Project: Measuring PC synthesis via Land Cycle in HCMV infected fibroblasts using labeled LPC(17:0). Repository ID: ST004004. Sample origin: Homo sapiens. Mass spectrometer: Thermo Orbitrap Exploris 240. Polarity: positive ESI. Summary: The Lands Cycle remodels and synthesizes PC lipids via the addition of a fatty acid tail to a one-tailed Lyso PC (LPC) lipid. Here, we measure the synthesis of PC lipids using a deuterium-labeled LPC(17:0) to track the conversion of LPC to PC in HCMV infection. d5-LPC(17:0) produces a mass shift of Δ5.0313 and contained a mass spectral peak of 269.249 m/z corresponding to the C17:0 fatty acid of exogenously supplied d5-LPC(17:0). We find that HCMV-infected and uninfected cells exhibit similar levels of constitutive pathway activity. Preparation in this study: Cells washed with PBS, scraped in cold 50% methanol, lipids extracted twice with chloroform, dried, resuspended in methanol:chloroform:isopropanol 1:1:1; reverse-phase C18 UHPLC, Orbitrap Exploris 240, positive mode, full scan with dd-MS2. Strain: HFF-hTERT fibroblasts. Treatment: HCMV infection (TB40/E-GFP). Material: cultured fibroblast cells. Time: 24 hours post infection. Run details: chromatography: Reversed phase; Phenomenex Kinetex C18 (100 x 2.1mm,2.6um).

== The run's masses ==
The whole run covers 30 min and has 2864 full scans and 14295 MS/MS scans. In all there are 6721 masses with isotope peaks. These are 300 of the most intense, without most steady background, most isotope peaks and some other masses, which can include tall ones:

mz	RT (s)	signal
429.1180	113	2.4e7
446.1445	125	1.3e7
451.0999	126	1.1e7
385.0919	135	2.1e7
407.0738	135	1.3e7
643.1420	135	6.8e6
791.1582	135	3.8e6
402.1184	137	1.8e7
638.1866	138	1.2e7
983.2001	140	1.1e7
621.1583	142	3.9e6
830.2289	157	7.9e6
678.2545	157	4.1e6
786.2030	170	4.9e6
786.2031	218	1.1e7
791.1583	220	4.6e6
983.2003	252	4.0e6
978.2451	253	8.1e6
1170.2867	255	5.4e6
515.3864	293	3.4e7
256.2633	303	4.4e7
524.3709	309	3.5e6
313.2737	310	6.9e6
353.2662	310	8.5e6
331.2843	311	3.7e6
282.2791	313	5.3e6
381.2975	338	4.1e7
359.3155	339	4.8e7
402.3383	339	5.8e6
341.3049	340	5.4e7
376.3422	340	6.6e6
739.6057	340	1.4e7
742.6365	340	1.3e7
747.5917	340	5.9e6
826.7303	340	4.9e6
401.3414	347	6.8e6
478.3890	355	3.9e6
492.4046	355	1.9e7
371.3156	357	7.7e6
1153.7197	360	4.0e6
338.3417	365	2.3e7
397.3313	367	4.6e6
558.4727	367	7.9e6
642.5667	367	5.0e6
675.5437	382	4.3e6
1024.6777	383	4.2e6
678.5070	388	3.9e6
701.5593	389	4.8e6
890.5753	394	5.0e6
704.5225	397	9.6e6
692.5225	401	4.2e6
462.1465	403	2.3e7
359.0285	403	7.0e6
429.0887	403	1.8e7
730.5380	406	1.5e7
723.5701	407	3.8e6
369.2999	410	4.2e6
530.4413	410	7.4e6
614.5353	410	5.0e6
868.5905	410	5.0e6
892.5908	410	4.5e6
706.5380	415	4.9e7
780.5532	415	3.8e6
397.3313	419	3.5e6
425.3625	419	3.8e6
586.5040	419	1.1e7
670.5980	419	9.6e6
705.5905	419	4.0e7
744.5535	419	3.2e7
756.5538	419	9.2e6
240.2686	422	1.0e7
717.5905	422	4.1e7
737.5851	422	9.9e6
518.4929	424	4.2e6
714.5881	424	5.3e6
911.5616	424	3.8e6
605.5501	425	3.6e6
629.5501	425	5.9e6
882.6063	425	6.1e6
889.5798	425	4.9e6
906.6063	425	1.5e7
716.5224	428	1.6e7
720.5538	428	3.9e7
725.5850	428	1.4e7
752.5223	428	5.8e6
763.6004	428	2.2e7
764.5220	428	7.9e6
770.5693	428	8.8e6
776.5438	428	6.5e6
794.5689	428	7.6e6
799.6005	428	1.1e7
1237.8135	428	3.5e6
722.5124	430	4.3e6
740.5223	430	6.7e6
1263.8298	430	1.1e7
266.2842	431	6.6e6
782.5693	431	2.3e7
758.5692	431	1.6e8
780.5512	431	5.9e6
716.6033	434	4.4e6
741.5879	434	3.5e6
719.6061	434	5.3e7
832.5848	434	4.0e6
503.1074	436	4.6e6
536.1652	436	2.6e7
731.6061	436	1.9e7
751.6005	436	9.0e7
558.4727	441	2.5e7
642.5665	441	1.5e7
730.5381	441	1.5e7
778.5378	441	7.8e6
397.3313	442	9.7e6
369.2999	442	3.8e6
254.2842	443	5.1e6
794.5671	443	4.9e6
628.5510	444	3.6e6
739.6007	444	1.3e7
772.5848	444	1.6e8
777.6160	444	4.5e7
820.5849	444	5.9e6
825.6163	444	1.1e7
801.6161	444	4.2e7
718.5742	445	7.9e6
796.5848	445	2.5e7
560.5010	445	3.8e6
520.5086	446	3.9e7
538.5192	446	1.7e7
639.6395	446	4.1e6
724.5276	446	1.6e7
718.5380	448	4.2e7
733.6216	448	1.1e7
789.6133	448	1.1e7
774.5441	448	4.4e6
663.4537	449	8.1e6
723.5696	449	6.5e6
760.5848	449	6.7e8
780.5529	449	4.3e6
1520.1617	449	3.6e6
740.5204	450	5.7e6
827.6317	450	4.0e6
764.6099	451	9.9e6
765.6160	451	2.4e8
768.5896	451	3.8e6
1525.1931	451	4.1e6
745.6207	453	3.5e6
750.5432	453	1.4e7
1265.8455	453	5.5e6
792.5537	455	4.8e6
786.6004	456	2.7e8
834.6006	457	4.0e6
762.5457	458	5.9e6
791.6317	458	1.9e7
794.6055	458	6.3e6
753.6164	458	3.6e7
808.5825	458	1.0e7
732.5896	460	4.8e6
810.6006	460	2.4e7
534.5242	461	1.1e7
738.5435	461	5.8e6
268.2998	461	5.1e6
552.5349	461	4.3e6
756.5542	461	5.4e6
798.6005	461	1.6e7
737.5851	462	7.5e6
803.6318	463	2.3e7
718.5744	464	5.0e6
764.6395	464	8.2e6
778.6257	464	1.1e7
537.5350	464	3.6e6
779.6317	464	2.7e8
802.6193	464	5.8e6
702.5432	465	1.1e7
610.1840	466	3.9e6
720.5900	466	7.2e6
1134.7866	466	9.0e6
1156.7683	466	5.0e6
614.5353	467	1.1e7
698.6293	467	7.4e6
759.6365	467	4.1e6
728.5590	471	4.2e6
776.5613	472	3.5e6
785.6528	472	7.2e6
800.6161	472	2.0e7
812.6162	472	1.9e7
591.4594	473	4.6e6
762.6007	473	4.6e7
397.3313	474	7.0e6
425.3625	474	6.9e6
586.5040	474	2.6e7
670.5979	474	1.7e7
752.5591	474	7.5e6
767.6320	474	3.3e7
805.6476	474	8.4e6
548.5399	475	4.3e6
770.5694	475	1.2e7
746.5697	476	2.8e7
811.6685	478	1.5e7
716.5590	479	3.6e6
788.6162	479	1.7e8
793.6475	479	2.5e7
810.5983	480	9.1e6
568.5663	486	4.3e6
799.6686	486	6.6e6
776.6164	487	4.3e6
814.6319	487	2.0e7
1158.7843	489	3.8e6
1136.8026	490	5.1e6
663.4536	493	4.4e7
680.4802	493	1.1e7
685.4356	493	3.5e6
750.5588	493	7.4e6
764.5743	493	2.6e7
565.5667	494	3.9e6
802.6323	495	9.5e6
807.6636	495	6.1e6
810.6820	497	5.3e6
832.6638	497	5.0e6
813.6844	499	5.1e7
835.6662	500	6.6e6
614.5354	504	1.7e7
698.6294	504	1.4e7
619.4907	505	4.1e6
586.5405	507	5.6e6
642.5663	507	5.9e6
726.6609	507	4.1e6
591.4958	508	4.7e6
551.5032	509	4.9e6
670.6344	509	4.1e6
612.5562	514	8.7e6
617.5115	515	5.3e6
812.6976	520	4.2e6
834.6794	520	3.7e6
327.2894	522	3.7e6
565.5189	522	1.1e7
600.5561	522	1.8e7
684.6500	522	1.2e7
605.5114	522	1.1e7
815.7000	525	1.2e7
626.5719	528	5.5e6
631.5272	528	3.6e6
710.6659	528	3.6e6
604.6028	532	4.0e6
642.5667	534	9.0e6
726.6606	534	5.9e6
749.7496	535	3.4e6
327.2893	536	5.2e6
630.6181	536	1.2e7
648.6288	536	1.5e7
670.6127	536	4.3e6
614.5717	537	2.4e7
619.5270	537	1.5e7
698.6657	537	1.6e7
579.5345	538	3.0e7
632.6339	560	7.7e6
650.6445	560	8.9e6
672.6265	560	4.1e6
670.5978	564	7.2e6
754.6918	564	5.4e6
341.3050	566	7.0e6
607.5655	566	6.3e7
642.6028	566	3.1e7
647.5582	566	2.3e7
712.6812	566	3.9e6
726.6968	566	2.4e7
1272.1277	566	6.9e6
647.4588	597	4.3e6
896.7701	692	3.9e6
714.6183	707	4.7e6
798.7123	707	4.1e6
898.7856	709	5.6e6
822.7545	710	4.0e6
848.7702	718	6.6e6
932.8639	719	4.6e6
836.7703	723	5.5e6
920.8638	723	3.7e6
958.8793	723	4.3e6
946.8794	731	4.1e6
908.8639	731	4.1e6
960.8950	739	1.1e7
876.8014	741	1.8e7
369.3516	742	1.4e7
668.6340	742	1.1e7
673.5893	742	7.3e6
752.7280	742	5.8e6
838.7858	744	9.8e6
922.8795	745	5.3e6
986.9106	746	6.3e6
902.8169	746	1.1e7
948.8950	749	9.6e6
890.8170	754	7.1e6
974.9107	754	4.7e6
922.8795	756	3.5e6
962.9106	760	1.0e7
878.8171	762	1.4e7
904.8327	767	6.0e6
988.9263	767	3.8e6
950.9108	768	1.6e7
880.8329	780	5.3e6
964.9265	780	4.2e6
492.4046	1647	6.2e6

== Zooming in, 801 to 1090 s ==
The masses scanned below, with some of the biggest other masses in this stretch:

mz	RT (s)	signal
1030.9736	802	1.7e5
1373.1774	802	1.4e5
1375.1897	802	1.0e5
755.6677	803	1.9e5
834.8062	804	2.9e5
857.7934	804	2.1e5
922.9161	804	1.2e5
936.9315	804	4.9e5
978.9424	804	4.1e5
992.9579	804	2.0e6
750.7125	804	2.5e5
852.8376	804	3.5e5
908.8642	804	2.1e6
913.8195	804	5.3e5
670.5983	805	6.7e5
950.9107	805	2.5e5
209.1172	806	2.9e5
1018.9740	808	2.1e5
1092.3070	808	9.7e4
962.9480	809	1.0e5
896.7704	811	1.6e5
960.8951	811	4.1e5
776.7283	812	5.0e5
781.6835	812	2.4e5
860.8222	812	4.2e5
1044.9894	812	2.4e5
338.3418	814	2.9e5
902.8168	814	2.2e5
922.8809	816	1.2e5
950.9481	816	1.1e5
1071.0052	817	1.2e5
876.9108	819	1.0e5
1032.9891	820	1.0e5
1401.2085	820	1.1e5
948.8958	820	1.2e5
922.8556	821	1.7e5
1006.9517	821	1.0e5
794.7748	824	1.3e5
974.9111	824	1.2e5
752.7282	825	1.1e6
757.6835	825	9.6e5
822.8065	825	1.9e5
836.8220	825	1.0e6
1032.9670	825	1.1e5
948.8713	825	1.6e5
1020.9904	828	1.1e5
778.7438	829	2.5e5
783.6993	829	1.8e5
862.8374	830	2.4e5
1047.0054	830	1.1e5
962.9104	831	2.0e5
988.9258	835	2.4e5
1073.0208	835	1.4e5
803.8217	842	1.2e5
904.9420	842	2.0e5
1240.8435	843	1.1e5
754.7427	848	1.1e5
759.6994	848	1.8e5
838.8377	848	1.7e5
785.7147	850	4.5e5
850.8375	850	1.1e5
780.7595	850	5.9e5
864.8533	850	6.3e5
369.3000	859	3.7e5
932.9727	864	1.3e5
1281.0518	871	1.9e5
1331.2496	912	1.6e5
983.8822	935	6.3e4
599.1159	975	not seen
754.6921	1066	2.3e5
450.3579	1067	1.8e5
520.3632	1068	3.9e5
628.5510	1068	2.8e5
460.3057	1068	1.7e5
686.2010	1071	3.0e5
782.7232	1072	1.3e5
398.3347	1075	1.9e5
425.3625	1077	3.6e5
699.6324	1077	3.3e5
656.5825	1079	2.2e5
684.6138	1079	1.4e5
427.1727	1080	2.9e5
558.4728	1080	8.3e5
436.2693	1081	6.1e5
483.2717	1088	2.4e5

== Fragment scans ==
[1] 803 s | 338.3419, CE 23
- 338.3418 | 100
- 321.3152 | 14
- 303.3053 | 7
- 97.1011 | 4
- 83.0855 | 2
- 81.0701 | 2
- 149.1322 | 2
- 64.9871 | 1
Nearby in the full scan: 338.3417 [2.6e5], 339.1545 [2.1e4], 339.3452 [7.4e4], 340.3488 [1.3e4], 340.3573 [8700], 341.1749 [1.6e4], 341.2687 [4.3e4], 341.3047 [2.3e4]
Composition C22H44NO+; not identified further. Confidence 1.00.
Peak formulas, by exact mass: 81.0701 C6H9+; 83.0855 C6H11+; 97.1011 C7H13+; 149.1322 C11H17+; 303.3053 C22H39+; 321.3152 C22H41O+; 338.3418 C22H44NO+ (precursor)

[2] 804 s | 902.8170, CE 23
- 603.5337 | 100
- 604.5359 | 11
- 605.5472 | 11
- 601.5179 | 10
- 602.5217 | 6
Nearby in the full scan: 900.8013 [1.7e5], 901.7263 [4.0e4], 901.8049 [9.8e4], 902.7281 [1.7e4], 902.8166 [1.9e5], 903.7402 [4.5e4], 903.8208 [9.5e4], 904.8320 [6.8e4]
Level 3: TG 54:3 | C57H104O6 | [M+NH4]+.
Peak formulas, by exact mass: 601.5179 C39H69O4+; 603.5337 C39H71O4+

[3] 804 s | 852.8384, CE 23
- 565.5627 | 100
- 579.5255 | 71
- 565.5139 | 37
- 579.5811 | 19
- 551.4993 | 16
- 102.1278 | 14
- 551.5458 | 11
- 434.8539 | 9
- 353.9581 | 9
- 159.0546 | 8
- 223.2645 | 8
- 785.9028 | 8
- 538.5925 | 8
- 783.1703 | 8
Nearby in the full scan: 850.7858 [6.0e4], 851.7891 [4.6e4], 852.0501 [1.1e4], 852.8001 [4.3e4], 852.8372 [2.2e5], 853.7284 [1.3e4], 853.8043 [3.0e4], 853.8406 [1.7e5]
Ion formula probably C54H110NO5+.

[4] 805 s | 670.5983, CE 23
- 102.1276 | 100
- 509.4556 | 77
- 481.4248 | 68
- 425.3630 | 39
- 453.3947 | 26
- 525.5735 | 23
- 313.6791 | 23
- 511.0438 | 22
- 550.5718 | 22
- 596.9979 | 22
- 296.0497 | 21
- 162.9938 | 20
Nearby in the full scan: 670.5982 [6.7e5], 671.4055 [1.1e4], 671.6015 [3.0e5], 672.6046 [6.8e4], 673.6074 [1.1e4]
Composition C40H80NO6+; not identified further. Confidence 0.99. Class: Glycerolipids.
Peak formulas, by exact mass: 425.3630 C26H49O4+; 453.3947 C28H53O4+; 481.4248 C30H57O4+; 509.4556 C32H61O4+

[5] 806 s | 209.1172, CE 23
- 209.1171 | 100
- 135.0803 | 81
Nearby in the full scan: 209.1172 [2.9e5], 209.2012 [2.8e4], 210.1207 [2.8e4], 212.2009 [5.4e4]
Composition C12H17O3+; not identified further. May be an in-source fragment. Confidence 0.99.
Peak formulas, by exact mass: 135.0803 C9H11O+; 209.1171 C12H17O3+ (precursor)

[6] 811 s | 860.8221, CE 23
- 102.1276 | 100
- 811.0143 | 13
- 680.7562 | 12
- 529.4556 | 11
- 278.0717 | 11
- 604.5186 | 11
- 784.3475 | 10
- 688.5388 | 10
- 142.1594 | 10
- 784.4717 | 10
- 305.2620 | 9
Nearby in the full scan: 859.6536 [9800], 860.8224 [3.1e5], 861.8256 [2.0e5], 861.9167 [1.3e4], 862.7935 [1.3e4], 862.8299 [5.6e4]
No annotation.

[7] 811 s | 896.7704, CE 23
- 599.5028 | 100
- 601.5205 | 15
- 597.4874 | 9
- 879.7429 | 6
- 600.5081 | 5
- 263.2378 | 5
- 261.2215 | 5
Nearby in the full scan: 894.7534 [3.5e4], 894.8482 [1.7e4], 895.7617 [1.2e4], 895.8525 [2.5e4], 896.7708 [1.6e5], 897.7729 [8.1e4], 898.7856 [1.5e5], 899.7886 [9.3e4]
triacylglycerol; TG 54:6; C57H98O6; [M+NH4]+.
Peak formulas, by exact mass: 261.2215 C18H29O+; 263.2378 C18H31O+; 597.4874 C39H65O4+; 599.5028 C39H67O4+; 601.5205 C39H69O4+; 879.7429 C57H99O6+

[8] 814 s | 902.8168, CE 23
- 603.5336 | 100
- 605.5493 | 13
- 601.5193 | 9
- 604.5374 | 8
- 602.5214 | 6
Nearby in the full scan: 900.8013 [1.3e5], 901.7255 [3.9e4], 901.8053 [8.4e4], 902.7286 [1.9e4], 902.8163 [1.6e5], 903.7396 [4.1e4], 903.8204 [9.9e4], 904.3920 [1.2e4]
Level 3: TG 54:3 | C57H104O6 | [M+NH4]+.
Peak formulas, by exact mass: 601.5193 C39H69O4+; 603.5336 C39H71O4+; 605.5493 C39H73O4+

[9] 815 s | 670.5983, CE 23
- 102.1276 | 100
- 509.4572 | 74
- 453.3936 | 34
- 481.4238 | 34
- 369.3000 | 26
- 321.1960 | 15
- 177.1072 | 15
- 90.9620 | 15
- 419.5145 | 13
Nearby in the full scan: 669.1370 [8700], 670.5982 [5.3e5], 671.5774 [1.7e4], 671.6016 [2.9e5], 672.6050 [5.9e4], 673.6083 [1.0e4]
Composition C40H80NO6+; not identified further. Confidence 0.99. Class: Glycerolipids.
Peak formulas, by exact mass: 369.3000 C22H41O4+; 453.3936 C28H53O4+; 481.4238 C30H57O4+; 509.4572 C32H61O4+

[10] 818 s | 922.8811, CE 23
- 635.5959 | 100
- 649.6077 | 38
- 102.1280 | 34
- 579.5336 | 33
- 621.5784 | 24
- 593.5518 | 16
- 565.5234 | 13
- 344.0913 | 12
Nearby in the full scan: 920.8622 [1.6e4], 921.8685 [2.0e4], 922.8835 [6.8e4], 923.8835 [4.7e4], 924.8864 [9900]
Composition C58H116NO6+; not identified further. Confidence 1.00. Class: Glycerolipids.
Peak formulas, by exact mass: 579.5336 C37H71O4+; 593.5518 C38H73O4+; 635.5959 C41H79O4+

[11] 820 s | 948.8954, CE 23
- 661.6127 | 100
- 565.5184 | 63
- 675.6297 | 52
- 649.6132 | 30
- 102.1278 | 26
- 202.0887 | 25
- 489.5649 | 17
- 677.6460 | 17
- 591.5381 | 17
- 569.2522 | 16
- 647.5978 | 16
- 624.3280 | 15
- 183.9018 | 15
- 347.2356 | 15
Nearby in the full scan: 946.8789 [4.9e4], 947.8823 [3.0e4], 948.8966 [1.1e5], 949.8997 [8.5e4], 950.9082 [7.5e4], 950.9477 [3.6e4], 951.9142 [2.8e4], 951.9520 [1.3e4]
Composition C60H118NO6+; not identified further. Confidence 0.99. Class: Glycerolipids.
Peak formulas, by exact mass: 565.5184 C36H69O4+; 647.5978 C42H79O4+; 649.6132 C42H81O4+; 661.6127 C43H81O4+; 675.6297 C44H83O4+

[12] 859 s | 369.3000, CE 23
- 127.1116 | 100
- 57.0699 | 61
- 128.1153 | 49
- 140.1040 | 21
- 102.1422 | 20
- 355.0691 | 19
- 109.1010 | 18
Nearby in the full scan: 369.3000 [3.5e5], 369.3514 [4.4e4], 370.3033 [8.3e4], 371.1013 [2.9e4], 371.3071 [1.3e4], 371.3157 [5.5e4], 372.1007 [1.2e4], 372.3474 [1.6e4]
Ion formula probably C22H41O4+. Confidence 0.68.
Peak formulas, by exact mass: 57.0699 C4H9+; 109.1010 C8H13+; 127.1116 C8H15O+

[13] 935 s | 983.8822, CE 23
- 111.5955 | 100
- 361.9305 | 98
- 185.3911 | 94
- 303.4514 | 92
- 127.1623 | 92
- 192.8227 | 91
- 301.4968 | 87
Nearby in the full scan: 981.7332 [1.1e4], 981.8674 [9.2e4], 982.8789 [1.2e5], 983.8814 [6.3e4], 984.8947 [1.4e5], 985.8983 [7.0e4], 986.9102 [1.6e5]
Ion formula probably C63H116NO6+. The selected precursor is its M+1 isotope peak.

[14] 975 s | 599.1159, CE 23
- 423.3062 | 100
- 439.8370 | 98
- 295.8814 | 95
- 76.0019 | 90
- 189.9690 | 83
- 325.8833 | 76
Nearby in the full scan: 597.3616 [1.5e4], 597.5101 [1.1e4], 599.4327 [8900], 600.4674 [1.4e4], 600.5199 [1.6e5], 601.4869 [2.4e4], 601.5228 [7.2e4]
Likely inorganic or metal-containing ion. Confidence 0.65.

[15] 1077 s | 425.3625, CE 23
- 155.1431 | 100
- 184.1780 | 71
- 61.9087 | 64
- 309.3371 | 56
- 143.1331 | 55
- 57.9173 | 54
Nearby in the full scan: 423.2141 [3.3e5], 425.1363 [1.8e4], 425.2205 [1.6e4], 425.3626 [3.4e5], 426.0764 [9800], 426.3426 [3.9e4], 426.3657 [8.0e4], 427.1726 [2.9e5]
Ion formula probably C26H49O4+. May be an in-source fragment. Some main peaks are unassigned, so the spectrum may be mixed.

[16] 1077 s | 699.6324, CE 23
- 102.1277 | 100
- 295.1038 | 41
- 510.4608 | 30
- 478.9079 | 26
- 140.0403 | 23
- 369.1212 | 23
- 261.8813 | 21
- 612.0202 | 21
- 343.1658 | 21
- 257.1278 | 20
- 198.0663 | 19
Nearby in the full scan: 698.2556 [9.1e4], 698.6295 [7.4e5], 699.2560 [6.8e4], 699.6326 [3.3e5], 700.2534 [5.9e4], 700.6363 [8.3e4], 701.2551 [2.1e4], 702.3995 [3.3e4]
Composition C42H84NO6+; not identified further. The selected precursor is its M+1 isotope peak.

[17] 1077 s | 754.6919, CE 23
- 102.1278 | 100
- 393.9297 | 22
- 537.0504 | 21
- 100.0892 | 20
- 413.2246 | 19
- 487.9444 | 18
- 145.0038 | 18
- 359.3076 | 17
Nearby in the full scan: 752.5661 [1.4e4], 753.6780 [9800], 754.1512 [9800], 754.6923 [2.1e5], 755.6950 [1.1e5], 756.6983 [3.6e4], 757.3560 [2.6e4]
Ion formula probably C46H92NO6+. Confidence 0.87.

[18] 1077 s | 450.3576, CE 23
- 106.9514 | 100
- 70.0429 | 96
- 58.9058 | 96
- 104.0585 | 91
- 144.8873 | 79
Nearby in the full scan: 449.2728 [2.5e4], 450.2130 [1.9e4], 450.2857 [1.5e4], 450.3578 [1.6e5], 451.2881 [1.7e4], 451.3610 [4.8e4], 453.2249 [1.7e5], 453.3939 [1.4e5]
Ion formula probably C27H48NO4+. Some main peaks are unassigned, so the spectrum may be mixed.

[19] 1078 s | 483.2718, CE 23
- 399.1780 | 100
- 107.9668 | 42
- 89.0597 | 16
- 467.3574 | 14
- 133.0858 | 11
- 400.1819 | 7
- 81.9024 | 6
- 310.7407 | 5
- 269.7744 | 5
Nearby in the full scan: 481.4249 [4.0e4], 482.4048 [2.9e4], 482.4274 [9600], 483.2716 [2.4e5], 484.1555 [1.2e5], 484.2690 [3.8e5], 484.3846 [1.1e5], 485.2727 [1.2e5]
Unassigned.

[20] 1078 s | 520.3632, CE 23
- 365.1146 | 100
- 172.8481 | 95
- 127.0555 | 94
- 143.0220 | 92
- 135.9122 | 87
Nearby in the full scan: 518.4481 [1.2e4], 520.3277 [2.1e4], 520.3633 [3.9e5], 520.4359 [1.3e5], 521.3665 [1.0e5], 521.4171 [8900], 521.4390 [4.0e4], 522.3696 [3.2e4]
Ion formula probably C30H50NO6+. A better scan would help confirm this.

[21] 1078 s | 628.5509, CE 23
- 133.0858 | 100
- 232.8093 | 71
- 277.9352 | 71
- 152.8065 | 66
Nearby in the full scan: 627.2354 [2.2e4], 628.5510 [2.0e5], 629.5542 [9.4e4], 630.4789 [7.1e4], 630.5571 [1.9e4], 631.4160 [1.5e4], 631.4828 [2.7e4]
Ion formula probably C37H74NO6+. Some main peaks are unassigned, so the spectrum may be mixed.

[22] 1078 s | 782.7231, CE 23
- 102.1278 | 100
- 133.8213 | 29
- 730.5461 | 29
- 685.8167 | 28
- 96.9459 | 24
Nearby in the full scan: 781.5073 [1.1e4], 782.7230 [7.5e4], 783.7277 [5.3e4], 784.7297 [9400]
Composition C48H96NO6+; not identified further.

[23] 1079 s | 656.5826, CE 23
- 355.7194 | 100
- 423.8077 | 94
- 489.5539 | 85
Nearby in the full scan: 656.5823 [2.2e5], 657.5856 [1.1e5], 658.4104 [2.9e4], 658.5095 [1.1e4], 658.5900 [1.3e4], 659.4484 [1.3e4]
Ion formula probably C39H78NO6+. A better scan would help confirm this. Some main peaks are unassigned, so the spectrum may be mixed.

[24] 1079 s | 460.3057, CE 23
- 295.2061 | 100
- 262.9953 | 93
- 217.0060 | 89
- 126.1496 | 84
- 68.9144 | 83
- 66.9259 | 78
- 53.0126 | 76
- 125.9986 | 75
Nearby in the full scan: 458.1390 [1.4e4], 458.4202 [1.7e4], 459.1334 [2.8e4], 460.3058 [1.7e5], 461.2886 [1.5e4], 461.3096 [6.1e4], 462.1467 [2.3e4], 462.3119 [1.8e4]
Ion formula probably C27H42NO5+. Some main peaks are unassigned, so the spectrum may be mixed.

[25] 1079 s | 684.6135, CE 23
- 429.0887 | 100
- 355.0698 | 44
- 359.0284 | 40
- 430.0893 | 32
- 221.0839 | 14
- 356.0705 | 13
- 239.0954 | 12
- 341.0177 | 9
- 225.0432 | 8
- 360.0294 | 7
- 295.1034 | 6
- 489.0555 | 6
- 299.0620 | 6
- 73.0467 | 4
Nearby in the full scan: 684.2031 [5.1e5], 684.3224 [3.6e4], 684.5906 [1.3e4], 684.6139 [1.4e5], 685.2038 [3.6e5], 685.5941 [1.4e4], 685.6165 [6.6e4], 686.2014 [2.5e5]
Likely siloxane background ion. Confidence 0.95. The spectrum may be mixed.

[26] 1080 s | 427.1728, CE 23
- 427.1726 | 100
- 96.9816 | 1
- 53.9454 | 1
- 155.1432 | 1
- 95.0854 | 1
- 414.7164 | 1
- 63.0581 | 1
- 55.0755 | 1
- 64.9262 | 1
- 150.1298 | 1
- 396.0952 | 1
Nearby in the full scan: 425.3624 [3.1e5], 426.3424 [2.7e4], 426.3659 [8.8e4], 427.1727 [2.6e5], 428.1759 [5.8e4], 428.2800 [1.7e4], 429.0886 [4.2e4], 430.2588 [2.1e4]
Ion formula probably C22H28NaO7+. Another ion of the same compound would help confirm this.

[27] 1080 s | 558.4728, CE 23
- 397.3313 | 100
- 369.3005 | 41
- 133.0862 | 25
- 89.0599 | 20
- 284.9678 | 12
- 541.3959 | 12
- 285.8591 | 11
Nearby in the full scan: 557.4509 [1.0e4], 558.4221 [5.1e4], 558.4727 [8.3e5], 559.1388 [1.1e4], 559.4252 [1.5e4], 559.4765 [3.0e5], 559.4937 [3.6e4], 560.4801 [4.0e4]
Ion formula probably C32H64NO6+.
Peak formulas, by exact mass: 369.3005 C22H41O4+; 397.3313 C24H45O4+

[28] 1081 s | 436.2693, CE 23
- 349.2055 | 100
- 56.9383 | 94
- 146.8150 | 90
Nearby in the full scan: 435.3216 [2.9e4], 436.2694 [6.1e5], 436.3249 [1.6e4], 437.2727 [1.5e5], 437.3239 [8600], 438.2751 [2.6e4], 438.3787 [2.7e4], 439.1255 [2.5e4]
Ion formula probably C24H38NO6+. A better scan would help confirm this.

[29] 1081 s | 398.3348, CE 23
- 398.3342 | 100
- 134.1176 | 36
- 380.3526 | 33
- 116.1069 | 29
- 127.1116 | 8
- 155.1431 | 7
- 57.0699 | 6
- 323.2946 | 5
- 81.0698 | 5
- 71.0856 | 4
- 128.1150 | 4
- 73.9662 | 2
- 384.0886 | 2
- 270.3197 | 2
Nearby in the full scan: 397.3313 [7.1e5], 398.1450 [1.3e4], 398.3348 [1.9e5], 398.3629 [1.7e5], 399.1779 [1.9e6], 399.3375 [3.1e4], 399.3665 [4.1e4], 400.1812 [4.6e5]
Composition C24H45O4+; not identified further. The selected precursor is its M+1 isotope peak.

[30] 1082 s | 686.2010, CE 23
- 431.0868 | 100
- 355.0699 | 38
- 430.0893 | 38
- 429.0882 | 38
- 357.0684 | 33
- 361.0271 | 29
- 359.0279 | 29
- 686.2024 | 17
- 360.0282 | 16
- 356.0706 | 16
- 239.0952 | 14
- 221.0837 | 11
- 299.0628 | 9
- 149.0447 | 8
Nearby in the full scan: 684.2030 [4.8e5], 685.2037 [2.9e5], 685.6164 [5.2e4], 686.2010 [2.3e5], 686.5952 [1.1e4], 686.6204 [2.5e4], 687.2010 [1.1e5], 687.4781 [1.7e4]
Unassigned.

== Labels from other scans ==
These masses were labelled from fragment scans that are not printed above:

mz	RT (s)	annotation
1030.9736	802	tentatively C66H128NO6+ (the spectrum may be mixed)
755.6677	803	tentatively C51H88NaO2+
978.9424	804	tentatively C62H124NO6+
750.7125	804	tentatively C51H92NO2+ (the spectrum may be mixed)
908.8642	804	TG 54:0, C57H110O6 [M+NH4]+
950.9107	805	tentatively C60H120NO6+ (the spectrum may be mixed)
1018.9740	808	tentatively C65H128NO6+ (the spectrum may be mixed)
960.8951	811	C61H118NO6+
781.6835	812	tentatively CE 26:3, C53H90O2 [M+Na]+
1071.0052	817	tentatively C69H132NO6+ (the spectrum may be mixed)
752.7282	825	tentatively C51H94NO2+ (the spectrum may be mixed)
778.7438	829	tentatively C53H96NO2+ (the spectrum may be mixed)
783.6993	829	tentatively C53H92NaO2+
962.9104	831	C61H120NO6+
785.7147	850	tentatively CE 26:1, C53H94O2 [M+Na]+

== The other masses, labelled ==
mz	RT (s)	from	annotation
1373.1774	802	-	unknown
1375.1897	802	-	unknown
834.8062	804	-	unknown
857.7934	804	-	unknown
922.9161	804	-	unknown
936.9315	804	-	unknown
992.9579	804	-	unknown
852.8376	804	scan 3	tentatively C54H110NO5+
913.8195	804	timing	probably [M+Na]+ of the molecule that gives 908.8642 (TG 54:0)
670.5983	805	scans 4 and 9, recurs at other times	C40H80NO6+ (perhaps background, or a peak's tail)
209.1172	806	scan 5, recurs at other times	C12H17O3+ (perhaps background, or a peak's tail)
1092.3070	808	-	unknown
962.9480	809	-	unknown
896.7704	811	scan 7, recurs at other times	TG 54:6, C57H98O6 [M+NH4]+ (perhaps background, or a peak's tail)
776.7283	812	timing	probably [M+NH4]+ of the molecule that gives 781.6835 (tentatively CE 26:3)
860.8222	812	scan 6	unknown
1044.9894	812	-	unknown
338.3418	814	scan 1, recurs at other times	C22H44NO+ (perhaps background, or a peak's tail)
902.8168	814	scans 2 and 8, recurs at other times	TG 54:3, C57H104O6 [M+NH4]+ (perhaps background, or a peak's tail)
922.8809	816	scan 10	C58H116NO6+
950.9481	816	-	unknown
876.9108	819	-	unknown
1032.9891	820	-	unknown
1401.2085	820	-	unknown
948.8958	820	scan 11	C60H118NO6+
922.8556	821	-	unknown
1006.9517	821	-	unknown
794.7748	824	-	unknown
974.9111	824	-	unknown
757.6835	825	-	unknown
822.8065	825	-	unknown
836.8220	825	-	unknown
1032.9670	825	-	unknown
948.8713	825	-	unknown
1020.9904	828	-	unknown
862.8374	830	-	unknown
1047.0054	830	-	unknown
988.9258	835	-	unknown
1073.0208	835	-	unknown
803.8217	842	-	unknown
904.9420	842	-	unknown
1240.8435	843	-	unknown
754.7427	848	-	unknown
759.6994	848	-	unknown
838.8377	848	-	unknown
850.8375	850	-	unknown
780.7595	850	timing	probably [M+NH4]+ of the molecule that gives 785.7147 (tentatively CE 26:1)
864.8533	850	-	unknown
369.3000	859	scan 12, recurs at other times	tentatively C22H41O4+ (perhaps background, or a peak's tail)
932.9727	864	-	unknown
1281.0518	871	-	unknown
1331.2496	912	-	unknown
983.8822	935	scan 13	perhaps an isotope peak of C63H116NO6+
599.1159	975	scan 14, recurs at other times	probably an inorganic or metal-containing ion (not in the survey scan, so doubtful) (perhaps background, or a peak's tail)
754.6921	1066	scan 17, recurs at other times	tentatively C46H92NO6+ (perhaps background, or a peak's tail)
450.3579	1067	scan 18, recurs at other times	tentatively C27H48NO4+ (the spectrum may be mixed) (perhaps background, or a peak's tail)
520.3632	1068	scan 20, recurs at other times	tentatively C30H50NO6+ (perhaps background, or a peak's tail)
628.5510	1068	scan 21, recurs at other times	tentatively C37H74NO6+ (the spectrum may be mixed) (perhaps background, or a peak's tail)
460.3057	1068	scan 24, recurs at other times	tentatively C27H42NO5+ (the spectrum may be mixed) (perhaps background, or a peak's tail)
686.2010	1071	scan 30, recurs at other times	unknown (perhaps background, or a peak's tail)
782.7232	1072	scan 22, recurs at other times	probably C48H96NO6+ (perhaps background, or a peak's tail)
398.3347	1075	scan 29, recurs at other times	perhaps an isotope peak of C24H45O4+ (perhaps background, or a peak's tail)
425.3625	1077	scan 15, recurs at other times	tentatively C26H49O4+ (the spectrum may be mixed) (perhaps background, or a peak's tail)
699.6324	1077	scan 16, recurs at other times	perhaps an isotope peak of C42H84NO6+ (perhaps background, or a peak's tail)
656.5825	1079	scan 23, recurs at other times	tentatively C39H78NO6+ (the spectrum may be mixed) (perhaps background, or a peak's tail)
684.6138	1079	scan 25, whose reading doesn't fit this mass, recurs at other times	unknown (perhaps background, or a peak's tail)
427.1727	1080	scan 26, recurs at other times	tentatively C22H28NaO7+ (perhaps background, or a peak's tail)
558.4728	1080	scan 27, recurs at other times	tentatively C32H64NO6+ (perhaps background, or a peak's tail)
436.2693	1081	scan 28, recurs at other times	tentatively C24H38NO6+ (perhaps background, or a peak's tail)
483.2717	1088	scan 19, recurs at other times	unknown (perhaps background, or a peak's tail)

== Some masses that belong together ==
- At 804 s, 2 masses probably come from one molecule, TG 54:0 (C57H110O6): 908.8642 [M+NH4]+ and 913.8195 [M+Na]+.
- At 812 s, 2 masses probably come from one molecule, tentatively CE 26:3 (C53H90O2): 781.6835 [M+Na]+ and 776.7283 [M+NH4]+.
- At 850 s, 2 masses probably come from one molecule, tentatively CE 26:1 (C53H94O2): 785.7147 [M+Na]+ and 780.7595 [M+NH4]+.